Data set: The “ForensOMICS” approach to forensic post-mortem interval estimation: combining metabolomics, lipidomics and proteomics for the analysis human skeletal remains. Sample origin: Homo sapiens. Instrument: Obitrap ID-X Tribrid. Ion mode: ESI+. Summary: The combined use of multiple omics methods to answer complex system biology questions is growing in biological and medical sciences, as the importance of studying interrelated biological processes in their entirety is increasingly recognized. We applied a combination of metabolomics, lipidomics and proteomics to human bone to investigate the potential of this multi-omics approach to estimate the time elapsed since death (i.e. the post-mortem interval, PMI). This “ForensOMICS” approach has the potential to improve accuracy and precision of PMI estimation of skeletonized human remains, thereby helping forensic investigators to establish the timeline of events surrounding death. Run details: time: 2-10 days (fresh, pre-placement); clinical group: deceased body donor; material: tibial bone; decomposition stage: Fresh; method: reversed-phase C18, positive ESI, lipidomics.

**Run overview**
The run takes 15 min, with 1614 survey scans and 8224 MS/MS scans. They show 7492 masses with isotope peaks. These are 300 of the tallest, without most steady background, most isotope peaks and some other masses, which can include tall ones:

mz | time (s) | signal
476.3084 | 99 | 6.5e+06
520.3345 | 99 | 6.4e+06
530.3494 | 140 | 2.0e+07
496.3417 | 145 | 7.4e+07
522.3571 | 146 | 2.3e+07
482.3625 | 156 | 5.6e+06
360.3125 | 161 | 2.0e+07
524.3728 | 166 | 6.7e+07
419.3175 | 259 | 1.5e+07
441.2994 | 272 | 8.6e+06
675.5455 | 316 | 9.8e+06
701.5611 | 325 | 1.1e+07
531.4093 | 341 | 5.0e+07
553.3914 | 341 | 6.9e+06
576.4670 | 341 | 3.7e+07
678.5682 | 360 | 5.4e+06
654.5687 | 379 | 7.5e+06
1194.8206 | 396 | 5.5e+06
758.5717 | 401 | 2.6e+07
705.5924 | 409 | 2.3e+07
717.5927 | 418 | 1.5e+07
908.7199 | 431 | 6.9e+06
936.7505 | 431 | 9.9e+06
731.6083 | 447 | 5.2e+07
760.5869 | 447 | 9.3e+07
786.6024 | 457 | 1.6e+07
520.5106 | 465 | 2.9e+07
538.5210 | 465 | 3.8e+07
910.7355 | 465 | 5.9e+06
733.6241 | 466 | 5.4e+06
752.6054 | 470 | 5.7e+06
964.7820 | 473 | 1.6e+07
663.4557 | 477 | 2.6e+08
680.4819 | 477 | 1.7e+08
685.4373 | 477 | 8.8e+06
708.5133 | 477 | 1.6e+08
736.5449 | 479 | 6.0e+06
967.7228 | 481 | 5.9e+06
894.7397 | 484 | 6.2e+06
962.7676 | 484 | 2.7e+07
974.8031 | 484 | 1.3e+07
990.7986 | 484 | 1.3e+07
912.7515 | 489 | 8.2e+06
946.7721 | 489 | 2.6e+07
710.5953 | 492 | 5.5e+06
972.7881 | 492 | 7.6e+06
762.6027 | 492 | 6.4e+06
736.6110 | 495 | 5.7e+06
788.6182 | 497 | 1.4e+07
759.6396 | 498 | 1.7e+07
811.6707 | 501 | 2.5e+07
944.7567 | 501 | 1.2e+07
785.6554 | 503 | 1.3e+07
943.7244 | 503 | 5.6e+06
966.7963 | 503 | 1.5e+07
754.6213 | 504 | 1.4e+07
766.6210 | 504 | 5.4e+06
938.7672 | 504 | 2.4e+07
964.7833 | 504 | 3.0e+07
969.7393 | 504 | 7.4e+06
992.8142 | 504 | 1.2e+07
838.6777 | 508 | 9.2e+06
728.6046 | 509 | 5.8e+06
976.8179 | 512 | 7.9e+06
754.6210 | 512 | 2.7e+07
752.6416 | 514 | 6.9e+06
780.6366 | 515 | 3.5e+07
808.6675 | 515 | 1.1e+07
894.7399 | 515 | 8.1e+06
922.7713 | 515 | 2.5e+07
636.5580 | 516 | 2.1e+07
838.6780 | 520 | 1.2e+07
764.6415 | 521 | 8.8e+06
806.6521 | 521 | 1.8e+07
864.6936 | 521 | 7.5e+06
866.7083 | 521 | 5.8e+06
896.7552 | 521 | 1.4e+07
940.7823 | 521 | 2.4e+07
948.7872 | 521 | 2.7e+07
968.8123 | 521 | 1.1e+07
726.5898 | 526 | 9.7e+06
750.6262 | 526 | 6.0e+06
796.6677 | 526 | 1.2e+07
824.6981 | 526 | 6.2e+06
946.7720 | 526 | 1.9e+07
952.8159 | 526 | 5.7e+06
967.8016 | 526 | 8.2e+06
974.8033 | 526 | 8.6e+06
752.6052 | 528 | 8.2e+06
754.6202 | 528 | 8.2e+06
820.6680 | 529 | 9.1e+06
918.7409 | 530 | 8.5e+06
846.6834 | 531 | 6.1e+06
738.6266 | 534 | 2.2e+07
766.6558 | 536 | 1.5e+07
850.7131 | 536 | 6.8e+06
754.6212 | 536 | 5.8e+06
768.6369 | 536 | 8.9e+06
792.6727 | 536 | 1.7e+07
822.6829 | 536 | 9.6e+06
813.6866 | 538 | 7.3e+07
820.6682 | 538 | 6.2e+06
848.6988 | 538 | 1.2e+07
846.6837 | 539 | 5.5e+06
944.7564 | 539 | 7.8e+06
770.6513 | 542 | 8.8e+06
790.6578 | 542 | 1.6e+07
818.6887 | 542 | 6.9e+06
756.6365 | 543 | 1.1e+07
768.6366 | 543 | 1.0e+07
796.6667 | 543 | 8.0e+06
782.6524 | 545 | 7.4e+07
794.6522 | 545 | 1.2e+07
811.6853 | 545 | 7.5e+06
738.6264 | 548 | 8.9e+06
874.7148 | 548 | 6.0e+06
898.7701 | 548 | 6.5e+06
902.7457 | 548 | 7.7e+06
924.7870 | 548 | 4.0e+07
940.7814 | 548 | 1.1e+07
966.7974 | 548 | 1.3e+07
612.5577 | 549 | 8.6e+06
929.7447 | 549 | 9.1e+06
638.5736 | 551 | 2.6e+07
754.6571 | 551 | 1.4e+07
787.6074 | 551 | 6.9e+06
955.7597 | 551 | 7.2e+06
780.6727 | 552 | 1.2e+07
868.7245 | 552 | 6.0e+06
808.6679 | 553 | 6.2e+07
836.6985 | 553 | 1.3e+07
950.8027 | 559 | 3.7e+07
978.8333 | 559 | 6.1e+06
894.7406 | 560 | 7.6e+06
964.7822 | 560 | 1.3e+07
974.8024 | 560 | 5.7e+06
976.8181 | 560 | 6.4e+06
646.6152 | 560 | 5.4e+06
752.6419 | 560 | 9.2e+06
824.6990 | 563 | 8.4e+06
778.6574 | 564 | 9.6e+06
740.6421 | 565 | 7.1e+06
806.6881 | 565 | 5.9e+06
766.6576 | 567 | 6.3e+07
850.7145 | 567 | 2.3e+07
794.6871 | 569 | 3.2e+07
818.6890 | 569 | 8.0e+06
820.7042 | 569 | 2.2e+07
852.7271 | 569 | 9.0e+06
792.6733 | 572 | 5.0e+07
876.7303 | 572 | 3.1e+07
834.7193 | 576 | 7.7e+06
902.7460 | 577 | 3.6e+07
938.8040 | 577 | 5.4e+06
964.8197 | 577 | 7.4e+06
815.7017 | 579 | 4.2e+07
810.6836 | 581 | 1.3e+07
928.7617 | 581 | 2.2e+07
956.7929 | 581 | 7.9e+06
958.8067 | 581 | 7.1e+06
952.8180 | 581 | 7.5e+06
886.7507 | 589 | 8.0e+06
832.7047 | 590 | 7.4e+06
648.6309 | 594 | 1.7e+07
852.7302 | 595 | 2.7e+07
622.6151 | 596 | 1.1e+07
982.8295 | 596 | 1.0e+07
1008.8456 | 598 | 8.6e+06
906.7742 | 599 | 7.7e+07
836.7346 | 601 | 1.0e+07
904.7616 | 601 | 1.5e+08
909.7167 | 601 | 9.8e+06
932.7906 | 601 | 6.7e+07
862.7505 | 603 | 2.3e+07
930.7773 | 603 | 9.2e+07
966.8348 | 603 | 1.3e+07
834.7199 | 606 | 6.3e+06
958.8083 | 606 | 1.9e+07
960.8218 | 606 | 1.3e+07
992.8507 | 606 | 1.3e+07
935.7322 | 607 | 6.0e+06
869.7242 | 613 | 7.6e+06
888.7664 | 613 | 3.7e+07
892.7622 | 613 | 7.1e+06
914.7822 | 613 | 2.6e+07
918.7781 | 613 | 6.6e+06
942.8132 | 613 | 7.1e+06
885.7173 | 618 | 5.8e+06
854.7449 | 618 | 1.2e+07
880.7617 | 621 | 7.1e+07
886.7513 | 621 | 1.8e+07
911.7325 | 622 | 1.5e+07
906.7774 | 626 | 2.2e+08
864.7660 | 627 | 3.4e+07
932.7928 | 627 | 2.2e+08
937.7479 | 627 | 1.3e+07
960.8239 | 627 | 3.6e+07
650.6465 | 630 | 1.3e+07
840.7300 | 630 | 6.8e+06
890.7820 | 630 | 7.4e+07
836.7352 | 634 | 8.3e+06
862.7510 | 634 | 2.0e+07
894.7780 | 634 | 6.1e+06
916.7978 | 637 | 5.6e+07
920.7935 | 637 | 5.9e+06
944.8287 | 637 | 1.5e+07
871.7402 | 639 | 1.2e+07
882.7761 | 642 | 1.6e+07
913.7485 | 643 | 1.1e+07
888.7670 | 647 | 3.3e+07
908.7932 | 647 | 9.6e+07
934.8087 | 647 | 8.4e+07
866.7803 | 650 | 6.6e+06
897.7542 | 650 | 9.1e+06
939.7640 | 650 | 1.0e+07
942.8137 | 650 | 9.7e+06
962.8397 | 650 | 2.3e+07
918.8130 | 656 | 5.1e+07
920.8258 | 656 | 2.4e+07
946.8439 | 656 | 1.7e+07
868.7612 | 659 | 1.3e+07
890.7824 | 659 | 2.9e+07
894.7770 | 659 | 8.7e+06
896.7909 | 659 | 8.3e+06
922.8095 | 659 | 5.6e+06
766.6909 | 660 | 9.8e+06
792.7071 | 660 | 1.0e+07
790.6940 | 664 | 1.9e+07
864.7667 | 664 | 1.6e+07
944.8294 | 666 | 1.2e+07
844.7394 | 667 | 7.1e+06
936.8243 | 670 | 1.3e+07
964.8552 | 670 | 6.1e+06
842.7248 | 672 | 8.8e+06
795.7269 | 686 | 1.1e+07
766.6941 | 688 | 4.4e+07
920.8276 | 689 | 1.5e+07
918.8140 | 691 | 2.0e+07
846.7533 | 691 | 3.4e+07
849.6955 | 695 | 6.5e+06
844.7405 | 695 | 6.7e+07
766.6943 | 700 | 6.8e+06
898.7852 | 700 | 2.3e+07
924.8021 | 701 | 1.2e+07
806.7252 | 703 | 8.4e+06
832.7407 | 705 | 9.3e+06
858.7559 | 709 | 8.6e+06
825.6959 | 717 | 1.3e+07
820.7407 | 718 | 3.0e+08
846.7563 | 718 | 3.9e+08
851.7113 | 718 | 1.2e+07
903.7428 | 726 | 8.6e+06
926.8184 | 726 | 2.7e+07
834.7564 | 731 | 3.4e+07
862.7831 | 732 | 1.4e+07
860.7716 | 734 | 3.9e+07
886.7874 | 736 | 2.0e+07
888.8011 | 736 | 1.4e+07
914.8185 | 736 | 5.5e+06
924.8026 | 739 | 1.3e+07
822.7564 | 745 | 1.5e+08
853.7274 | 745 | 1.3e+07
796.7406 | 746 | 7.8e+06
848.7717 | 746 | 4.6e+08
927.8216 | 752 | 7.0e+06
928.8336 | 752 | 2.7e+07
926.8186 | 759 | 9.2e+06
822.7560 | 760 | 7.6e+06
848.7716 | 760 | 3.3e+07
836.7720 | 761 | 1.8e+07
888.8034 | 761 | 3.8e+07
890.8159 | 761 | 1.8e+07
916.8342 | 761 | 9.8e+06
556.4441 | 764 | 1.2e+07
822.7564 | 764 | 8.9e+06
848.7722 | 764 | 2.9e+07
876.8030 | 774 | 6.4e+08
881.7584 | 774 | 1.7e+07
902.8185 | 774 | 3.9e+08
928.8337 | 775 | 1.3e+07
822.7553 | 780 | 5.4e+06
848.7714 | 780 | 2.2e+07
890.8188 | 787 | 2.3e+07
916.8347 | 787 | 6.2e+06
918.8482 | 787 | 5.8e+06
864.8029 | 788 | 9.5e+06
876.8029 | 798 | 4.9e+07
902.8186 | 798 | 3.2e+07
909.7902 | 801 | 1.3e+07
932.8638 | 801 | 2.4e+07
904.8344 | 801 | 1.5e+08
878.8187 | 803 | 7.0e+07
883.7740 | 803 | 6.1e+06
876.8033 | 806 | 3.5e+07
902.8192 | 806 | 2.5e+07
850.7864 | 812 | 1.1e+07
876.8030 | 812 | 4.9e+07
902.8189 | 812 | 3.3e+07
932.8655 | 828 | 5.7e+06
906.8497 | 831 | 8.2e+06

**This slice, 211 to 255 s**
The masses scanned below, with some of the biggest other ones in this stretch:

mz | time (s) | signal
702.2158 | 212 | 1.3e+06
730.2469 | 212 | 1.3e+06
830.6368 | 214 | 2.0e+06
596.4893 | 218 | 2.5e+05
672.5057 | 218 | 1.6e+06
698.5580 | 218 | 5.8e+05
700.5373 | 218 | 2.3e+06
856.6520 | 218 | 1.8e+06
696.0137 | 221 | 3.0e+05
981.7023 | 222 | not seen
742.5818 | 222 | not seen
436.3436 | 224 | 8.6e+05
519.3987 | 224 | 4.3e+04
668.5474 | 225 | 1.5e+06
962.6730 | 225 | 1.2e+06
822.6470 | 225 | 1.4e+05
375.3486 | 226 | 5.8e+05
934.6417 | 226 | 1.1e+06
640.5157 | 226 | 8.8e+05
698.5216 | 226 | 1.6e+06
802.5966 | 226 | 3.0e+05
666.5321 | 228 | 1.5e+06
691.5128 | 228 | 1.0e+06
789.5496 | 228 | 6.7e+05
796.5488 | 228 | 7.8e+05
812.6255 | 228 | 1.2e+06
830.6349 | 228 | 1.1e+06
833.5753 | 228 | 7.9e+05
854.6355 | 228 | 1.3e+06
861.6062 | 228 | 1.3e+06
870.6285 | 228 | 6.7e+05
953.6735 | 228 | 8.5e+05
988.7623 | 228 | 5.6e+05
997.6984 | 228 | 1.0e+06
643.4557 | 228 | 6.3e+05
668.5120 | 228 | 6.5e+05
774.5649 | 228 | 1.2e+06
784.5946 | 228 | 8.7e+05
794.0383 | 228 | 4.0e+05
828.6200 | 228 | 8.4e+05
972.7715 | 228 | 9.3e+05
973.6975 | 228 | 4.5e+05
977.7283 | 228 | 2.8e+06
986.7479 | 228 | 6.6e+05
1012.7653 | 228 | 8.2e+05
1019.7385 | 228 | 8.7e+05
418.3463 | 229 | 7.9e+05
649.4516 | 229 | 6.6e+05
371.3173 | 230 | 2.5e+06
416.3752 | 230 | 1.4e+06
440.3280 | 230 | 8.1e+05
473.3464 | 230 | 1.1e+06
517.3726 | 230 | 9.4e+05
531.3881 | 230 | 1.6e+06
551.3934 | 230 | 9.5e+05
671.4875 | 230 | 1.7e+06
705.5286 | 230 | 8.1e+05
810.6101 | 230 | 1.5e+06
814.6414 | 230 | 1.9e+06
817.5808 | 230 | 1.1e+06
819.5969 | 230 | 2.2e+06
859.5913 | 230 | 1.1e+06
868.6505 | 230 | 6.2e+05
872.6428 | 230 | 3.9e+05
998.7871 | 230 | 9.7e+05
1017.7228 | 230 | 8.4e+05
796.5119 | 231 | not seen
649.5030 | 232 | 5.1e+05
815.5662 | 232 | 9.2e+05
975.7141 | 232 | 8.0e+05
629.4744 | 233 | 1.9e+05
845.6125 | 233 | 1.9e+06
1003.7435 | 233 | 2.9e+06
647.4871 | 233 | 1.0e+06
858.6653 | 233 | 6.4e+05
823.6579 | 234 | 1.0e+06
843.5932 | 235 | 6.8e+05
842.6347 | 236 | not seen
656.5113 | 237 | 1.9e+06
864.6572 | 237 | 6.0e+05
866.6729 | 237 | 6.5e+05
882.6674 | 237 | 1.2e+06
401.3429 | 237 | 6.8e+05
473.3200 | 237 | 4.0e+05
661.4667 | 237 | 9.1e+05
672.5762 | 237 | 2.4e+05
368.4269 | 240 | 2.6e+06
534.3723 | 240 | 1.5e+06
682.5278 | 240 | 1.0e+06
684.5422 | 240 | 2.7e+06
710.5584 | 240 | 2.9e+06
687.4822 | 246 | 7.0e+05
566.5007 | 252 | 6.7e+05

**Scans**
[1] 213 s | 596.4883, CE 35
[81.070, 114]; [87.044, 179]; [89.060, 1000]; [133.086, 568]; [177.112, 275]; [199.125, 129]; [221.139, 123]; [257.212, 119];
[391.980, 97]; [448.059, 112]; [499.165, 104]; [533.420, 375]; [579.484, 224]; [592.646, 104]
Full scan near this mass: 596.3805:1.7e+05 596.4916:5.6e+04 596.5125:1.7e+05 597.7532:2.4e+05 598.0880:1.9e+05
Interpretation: By mass alone: 89.060 C4H9O2+, 87.044 C4H7O2+, 81.070 C6H9+. The spectrum may be mixed.

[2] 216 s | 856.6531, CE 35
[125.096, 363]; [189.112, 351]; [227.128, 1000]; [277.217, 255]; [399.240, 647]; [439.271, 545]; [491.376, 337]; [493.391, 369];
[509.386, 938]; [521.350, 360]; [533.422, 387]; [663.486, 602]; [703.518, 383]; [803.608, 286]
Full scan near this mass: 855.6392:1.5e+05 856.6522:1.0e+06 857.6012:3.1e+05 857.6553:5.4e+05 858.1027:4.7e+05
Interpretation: Tentative composition C48H90NO11+. Estimated probability 0.66.
Assigned peaks:
- 125.096: C8H13O+
- 189.112: C9H17O4+
- 227.128: C12H19O4+
- 277.217: C18H29O2+
- 399.240: C24H33NO4+•
- 439.271: C24H39O7+
- 491.376: C30H51O5+
- 493.391: C30H53O5+
- 509.386: C30H53O6+
- 533.422: C33H57O5+

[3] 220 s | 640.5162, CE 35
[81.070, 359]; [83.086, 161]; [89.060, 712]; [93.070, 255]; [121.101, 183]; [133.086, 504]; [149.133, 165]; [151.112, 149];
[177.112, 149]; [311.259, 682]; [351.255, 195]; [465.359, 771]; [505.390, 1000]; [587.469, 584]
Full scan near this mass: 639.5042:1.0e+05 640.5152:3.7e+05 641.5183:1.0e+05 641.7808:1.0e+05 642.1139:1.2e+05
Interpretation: Tentative composition C37H70NO7+. Estimated probability 0.63.
Assigned peaks:
- 81.070: C6H9+
- 83.086: C6H11+
- 93.070: C7H9+
- 121.101: C9H13+
- 149.133: C11H17+
- 151.112: C10H15O+
- 311.259: C19H35O3+
- 351.255: C21H35O4+
- 465.359: C28H49O5+ (C9H21NO2 lost)
- 587.469: C37H63O5+ (2 H2O + NH3 lost)

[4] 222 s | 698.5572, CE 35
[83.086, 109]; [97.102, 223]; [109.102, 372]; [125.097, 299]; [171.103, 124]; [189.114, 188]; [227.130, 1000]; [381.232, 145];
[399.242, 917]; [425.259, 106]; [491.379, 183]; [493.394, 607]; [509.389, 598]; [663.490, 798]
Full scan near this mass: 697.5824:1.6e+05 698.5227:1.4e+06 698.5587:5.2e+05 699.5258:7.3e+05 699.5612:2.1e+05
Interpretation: By mass alone: 97.102 C7H13+, 83.086 C6H11+. The spectrum may be mixed.

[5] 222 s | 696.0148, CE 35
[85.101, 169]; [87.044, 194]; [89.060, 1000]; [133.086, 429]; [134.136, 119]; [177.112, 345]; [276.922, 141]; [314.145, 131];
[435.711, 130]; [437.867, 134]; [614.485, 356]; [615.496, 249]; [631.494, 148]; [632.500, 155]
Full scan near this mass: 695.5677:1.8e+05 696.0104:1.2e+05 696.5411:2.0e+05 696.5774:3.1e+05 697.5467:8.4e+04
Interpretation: By mass alone: 89.060 C4H9O2+, 87.044 C4H7O2+, 85.101 C6H13+. The spectrum may be mixed.

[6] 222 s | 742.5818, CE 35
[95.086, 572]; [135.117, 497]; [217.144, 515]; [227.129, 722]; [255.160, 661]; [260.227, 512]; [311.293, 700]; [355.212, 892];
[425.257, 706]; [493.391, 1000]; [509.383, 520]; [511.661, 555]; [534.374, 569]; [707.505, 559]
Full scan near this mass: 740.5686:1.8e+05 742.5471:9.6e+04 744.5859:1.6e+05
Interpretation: By mass alone: 135.117 C10H15+, 95.086 C7H11+.

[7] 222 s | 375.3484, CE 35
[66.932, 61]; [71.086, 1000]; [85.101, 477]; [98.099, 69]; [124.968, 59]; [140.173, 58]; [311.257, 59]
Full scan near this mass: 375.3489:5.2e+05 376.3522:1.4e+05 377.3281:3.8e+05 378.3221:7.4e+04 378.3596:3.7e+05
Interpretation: Tentative composition C22H47O4+. Estimated probability 0.70.
Assigned peaks:
- 71.086: C5H11+
- 85.101: C6H13+

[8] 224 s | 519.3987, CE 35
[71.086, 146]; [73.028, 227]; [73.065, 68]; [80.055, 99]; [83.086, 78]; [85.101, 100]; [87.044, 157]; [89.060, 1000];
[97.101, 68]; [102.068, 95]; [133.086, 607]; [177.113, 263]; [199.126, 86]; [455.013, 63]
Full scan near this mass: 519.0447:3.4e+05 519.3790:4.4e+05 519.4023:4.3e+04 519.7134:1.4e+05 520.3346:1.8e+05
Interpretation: By mass alone: 97.101 C7H13+, 89.060 C4H9O2+, 87.044 C4H7O2+, 85.101 C6H13+, 83.086 C6H11+, 73.065 C4H9O+, 73.028 C3H5O2+, 71.086 C5H11+. The spectrum may be mixed.

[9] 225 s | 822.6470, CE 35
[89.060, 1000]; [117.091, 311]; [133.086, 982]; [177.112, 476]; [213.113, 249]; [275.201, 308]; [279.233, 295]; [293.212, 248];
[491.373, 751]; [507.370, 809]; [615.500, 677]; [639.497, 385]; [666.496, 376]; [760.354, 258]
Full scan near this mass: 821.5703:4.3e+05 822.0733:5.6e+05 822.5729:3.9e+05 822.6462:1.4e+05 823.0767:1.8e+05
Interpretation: By mass alone: 117.091 C6H13O2+, 89.060 C4H9O2+. The spectrum may be mixed.

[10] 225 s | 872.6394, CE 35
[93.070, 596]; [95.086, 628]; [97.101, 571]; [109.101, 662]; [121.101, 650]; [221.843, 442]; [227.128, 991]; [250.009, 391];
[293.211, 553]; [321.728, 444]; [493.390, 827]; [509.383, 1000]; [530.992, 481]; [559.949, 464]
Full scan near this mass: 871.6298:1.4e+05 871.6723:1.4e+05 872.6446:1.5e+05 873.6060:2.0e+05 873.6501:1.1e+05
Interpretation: Tentative composition C48H91NO10P+.
Assigned peaks:
- 93.070: C7H9+
- 95.086: C7H11+
- 97.101: C7H13+
- 109.101: C8H13+
- 121.101: C9H13+
- 227.128: C12H19O4+
- 293.211: C18H29O3+
- 493.390: C30H53O5+
- 509.383: C30H53O6+

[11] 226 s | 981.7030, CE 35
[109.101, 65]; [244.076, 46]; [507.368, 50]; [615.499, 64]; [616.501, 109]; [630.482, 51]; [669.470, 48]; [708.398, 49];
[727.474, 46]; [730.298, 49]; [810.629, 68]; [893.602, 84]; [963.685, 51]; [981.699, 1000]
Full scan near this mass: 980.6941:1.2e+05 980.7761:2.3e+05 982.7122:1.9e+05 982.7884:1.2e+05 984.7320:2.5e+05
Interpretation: By mass alone: 109.101 C8H13+.

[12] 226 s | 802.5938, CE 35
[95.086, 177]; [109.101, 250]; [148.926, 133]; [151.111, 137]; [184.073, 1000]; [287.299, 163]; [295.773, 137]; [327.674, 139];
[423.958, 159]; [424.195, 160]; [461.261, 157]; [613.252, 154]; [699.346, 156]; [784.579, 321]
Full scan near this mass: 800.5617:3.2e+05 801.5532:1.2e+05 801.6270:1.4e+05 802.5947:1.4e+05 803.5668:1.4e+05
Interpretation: Likely the lipid PC 36:2;O (C44H84NO9P, [M+H]+). This scan alone may not settle the call. Estimated probability 0.75.
Assigned peaks:
- 95.086: C7H11+
- 109.101: C8H13+
- 151.111: C10H15O+
- 184.073: C5H15NO4P+

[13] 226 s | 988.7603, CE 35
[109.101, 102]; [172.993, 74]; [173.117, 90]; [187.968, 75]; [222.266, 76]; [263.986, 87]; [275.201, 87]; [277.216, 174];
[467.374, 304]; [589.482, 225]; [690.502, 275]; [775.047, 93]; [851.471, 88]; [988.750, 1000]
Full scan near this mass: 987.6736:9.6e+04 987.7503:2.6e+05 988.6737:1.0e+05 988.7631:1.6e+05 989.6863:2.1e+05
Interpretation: By mass alone: 173.117 C9H17O3+, 109.101 C8H13+.

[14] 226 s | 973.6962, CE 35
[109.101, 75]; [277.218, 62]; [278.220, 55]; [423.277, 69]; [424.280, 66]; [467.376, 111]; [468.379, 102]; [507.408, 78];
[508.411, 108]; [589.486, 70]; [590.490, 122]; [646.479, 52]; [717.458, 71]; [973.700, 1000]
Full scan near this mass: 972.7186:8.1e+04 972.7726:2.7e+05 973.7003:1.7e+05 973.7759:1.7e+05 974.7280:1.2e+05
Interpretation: By mass alone: 109.101 C8H13+. The spectrum may be mixed.

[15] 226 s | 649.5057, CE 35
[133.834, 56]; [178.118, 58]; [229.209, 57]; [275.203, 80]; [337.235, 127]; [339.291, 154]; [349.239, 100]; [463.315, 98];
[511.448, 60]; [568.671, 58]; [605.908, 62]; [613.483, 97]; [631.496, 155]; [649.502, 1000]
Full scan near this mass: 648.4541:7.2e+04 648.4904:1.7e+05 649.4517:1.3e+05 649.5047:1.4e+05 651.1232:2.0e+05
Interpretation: Tentative composition C39H69O7+. This scan alone may not settle the call.

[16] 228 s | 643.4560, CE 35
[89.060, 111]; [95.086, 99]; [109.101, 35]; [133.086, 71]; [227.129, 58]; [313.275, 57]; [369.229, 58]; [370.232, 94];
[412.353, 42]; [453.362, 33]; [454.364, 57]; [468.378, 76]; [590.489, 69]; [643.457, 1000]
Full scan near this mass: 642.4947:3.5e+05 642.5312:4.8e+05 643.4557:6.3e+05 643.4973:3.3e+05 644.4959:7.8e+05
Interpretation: Tentative composition C37H64NaO7+. Estimated probability 0.58. The spectrum may be mixed.
Assigned peaks:
- 95.086: C7H11+
- 109.101: C8H13+
- 227.129: C12H19O4+
- 313.275: C19H37O3+
- 643.457: C37H64NaO7+ precursor
Chance of each structure for C37H64O7 [M+Na]+:
- CCCCCCCCCCC(OC(C)=O)C1CCC(C2CCC(C(O)CCCCCCCCCCC3=CC(C)OC3=O)O2)O1: 0.08
- guanacone, CCCCCCCCCCC(O)C1CCC(C2CCC(C(O)CCCCC(=O)CCCCCCCC3=CC(C)OC3=O)O2)O1: 0.05
- CCCCCCCCCCC(O)C1CCC(C2CCC(C(O)CCCCCCCCCCC(=O)CC3=CC(C)OC3=O)O2)O1: 0.04
- Mosinone A, CCCCCCCCCCC=CCCC(O)C1CCC(C(O)CCCCCC(=O)CCCCC2CC(CC(C)=O)C(=O)O2)O1: 0.03
- none of these: 0.80

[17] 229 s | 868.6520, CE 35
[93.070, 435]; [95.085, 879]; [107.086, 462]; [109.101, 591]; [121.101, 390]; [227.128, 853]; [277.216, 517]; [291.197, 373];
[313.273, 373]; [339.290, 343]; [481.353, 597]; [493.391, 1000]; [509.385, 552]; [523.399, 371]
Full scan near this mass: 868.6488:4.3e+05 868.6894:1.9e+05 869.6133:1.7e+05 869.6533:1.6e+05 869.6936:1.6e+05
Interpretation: By mass alone: 121.101 C9H13+, 109.101 C8H13+, 107.086 C8H11+, 95.085 C7H11+, 93.070 C7H9+.

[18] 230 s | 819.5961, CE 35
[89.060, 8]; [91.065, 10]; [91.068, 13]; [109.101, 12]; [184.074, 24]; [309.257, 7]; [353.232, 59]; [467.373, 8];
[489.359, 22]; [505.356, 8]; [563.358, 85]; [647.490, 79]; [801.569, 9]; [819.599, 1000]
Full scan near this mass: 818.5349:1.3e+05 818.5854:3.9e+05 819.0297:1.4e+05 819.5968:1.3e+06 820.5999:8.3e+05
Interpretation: By mass alone: 109.101 C8H13+, 89.060 C4H9O2+.

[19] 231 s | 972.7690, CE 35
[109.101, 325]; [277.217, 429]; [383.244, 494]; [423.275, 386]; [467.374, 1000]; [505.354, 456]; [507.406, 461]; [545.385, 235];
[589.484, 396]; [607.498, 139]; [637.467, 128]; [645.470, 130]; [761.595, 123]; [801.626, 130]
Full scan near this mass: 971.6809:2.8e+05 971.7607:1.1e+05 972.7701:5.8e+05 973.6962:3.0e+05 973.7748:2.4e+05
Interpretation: By mass alone: 109.101 C8H13+.

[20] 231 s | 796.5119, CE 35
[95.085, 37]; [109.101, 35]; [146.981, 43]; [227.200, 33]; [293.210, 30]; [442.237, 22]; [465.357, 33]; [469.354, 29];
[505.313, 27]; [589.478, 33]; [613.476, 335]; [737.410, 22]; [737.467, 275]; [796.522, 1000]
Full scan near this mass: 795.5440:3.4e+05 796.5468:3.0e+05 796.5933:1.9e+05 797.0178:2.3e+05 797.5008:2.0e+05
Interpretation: By mass alone: 109.101 C8H13+, 95.085 C7H11+.

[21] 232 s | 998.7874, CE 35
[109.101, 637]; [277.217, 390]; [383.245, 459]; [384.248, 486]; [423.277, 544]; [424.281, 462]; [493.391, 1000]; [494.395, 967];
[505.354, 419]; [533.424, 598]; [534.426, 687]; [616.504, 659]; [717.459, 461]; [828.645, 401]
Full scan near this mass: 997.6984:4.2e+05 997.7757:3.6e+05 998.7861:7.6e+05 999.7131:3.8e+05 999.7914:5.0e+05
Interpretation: By mass alone: 109.101 C8H13+.

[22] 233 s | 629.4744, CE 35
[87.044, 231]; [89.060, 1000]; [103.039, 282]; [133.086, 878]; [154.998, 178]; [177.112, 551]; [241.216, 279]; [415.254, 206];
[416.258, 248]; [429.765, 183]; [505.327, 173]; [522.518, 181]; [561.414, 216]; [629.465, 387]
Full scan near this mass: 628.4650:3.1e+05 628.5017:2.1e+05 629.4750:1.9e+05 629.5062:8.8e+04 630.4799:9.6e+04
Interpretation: By mass alone: 103.039 C4H7O3+, 89.060 C4H9O2+, 87.044 C4H7O2+.

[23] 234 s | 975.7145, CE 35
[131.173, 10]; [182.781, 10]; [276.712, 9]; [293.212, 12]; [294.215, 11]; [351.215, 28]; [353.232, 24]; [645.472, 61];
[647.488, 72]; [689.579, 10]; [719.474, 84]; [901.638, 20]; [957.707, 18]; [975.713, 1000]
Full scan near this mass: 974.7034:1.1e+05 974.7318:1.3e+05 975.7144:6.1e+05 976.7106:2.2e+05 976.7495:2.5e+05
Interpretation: Not annotated.

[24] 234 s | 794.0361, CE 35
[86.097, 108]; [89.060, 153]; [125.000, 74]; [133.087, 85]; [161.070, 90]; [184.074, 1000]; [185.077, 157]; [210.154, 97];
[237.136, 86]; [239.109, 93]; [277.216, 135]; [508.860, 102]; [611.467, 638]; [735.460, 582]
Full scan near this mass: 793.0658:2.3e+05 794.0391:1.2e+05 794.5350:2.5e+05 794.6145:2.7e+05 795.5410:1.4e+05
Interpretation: By mass alone: 89.060 C4H9O2+, 86.097 C5H12N+. The spectrum may be mixed.

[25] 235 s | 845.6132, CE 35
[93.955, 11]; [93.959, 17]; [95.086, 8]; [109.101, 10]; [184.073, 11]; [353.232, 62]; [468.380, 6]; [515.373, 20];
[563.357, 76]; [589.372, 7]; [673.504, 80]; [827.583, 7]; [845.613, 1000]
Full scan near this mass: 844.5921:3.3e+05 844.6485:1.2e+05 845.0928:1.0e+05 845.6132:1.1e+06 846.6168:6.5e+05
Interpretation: By mass alone: 109.101 C8H13+, 95.086 C7H11+.

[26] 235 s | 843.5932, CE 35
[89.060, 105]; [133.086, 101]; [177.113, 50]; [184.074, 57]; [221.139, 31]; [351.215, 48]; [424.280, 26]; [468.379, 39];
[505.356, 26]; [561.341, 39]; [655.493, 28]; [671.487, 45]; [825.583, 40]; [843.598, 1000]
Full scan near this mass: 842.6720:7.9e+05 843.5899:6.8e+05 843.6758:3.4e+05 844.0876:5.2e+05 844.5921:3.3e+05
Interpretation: A weak lead: PC 38:4;O2, C46H84NO10P, [M+H]+. The selected precursor is its M+1 isotope peak. Estimated probability 0.59. The spectrum may be mixed.

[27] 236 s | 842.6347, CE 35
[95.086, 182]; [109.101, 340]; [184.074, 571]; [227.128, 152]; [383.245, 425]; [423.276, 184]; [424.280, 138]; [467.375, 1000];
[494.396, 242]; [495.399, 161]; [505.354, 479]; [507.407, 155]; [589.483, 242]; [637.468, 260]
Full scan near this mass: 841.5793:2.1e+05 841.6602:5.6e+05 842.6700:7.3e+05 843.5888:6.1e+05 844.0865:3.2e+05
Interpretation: By mass alone: 109.101 C8H13+, 95.086 C7H11+.

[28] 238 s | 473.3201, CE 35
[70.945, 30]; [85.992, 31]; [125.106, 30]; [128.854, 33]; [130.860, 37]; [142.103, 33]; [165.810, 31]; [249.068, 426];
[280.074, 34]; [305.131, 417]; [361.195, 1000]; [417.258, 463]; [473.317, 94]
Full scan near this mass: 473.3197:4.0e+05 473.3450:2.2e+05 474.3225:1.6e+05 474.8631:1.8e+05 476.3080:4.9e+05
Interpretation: C29H46O3P+; most likely C29H45O3P as [M+H]+. No structure assigned.

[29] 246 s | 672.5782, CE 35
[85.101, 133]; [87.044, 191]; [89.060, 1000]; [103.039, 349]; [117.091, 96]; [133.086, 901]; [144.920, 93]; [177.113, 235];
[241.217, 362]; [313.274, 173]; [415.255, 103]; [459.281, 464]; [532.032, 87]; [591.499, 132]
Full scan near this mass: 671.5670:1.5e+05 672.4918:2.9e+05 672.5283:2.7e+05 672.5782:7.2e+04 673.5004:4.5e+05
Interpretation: By mass alone: 117.091 C6H13O2+, 103.039 C4H7O3+, 89.060 C4H9O2+, 87.044 C4H7O2+, 85.101 C6H13+. The spectrum may be mixed.

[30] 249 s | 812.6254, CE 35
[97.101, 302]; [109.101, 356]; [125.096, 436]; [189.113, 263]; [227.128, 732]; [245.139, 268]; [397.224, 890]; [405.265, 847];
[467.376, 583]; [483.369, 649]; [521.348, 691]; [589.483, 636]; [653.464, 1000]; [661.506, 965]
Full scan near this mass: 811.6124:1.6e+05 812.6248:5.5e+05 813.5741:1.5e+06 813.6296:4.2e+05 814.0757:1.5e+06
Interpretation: C46H86NO10+; most likely C46H82O10 as [M+NH4]+. No structure assigned. Estimated probability 0.71.
Assigned peaks:
- 97.101: C7H13+
- 109.101: C8H13+
- 125.096: C8H13O+
- 189.113: C9H17O4+
- 227.128: C12H19O4+
- 245.139: C12H21O5+
- 397.224: C21H33O7+
- 405.265: C24H37O5+
- 483.369: C28H51O6+
- 589.483: C37H65O5+
- 653.464: C37H65O9+ (C9H21NO lost)

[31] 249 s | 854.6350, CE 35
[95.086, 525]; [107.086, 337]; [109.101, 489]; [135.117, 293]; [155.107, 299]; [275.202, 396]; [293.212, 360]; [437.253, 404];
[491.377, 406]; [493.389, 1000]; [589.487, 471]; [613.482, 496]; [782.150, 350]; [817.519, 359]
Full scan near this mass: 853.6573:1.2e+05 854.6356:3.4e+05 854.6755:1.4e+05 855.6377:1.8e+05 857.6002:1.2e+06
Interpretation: By mass alone: 155.107 C9H15O2+, 135.117 C10H15+, 109.101 C8H13+, 107.086 C8H11+, 95.086 C7H11+.

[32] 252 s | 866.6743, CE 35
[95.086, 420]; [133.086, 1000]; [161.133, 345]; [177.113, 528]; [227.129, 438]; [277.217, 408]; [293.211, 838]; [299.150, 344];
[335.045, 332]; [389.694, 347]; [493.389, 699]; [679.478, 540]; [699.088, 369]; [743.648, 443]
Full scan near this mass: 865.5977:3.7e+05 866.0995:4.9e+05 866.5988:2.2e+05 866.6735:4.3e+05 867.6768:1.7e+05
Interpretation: By mass alone: 161.133 C12H17+, 95.086 C7H11+. The spectrum may be mixed.

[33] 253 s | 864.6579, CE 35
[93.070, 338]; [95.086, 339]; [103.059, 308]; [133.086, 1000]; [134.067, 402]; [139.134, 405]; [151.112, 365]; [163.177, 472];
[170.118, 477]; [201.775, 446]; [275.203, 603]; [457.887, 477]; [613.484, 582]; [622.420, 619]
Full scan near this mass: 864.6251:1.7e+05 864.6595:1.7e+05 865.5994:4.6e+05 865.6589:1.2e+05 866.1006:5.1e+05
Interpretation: By mass alone: 170.118 C9H16NO2+, 151.112 C10H15O+, 95.086 C7H11+, 93.070 C7H9+. The spectrum may be mixed.

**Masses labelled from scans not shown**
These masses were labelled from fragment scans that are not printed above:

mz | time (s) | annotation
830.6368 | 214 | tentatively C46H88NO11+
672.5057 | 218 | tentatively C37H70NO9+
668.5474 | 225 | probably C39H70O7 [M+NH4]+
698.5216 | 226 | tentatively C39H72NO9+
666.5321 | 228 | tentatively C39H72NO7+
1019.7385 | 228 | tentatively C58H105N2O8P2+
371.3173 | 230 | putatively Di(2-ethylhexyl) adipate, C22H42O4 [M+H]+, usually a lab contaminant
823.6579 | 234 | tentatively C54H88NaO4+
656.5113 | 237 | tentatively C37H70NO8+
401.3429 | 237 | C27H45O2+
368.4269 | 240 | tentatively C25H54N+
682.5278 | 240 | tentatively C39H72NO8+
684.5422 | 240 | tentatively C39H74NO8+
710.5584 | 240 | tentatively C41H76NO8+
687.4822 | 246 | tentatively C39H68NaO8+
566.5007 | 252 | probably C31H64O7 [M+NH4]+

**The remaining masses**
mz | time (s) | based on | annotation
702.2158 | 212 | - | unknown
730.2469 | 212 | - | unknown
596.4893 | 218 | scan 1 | unknown
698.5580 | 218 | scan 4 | unknown
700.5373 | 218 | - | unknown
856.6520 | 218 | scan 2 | tentatively C48H90NO11+
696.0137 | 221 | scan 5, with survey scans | probably an isotope peak of 695.5126
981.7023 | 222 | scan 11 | unknown
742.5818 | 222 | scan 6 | unknown
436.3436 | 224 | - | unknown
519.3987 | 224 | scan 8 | unknown
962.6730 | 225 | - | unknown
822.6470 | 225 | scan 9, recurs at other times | unknown (perhaps background, or a peak's tail)
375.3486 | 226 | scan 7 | tentatively C22H47O4+
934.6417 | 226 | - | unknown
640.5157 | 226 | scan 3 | tentatively C37H70NO7+
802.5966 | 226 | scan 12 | likely PC 36:2;O, C44H84NO9P [M+H]+
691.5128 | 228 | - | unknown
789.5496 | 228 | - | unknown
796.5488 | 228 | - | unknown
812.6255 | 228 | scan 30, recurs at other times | probably C46H82O10 [M+NH4]+ (perhaps background, or a peak's tail)
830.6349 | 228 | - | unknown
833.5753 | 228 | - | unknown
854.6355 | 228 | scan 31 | unknown
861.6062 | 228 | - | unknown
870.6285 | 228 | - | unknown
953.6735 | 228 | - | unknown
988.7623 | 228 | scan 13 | unknown
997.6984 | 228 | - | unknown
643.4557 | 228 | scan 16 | tentatively C37H64NaO7+ (the spectrum may be mixed)
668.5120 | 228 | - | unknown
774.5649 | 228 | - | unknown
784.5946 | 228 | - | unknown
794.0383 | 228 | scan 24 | unknown
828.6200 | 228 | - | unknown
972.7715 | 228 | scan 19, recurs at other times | unknown (perhaps background, or a peak's tail)
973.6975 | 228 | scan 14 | unknown
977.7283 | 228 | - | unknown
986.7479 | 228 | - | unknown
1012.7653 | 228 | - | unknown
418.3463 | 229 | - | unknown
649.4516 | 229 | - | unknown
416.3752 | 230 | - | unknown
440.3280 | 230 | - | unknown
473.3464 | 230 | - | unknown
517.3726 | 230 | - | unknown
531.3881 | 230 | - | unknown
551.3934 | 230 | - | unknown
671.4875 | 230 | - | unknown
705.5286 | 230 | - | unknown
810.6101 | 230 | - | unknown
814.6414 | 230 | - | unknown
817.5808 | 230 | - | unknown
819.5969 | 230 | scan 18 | unknown
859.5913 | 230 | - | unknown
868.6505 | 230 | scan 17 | unknown
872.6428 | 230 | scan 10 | tentatively C48H91NO10P+
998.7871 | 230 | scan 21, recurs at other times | unknown (perhaps background, or a peak's tail)
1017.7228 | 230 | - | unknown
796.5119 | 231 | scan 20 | unknown
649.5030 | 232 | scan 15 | tentatively C39H69O7+
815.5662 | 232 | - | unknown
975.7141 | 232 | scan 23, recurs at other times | unknown (perhaps background, or a peak's tail)
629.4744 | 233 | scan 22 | unknown
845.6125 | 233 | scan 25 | unknown
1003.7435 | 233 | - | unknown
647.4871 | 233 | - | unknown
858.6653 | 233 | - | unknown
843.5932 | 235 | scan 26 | perhaps an isotope peak of C46H85NO10P+
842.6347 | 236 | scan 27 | unknown
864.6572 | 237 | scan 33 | unknown
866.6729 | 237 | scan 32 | unknown
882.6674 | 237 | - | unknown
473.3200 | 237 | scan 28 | probably C29H45O3P [M+H]+
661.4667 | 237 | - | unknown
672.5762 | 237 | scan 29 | unknown
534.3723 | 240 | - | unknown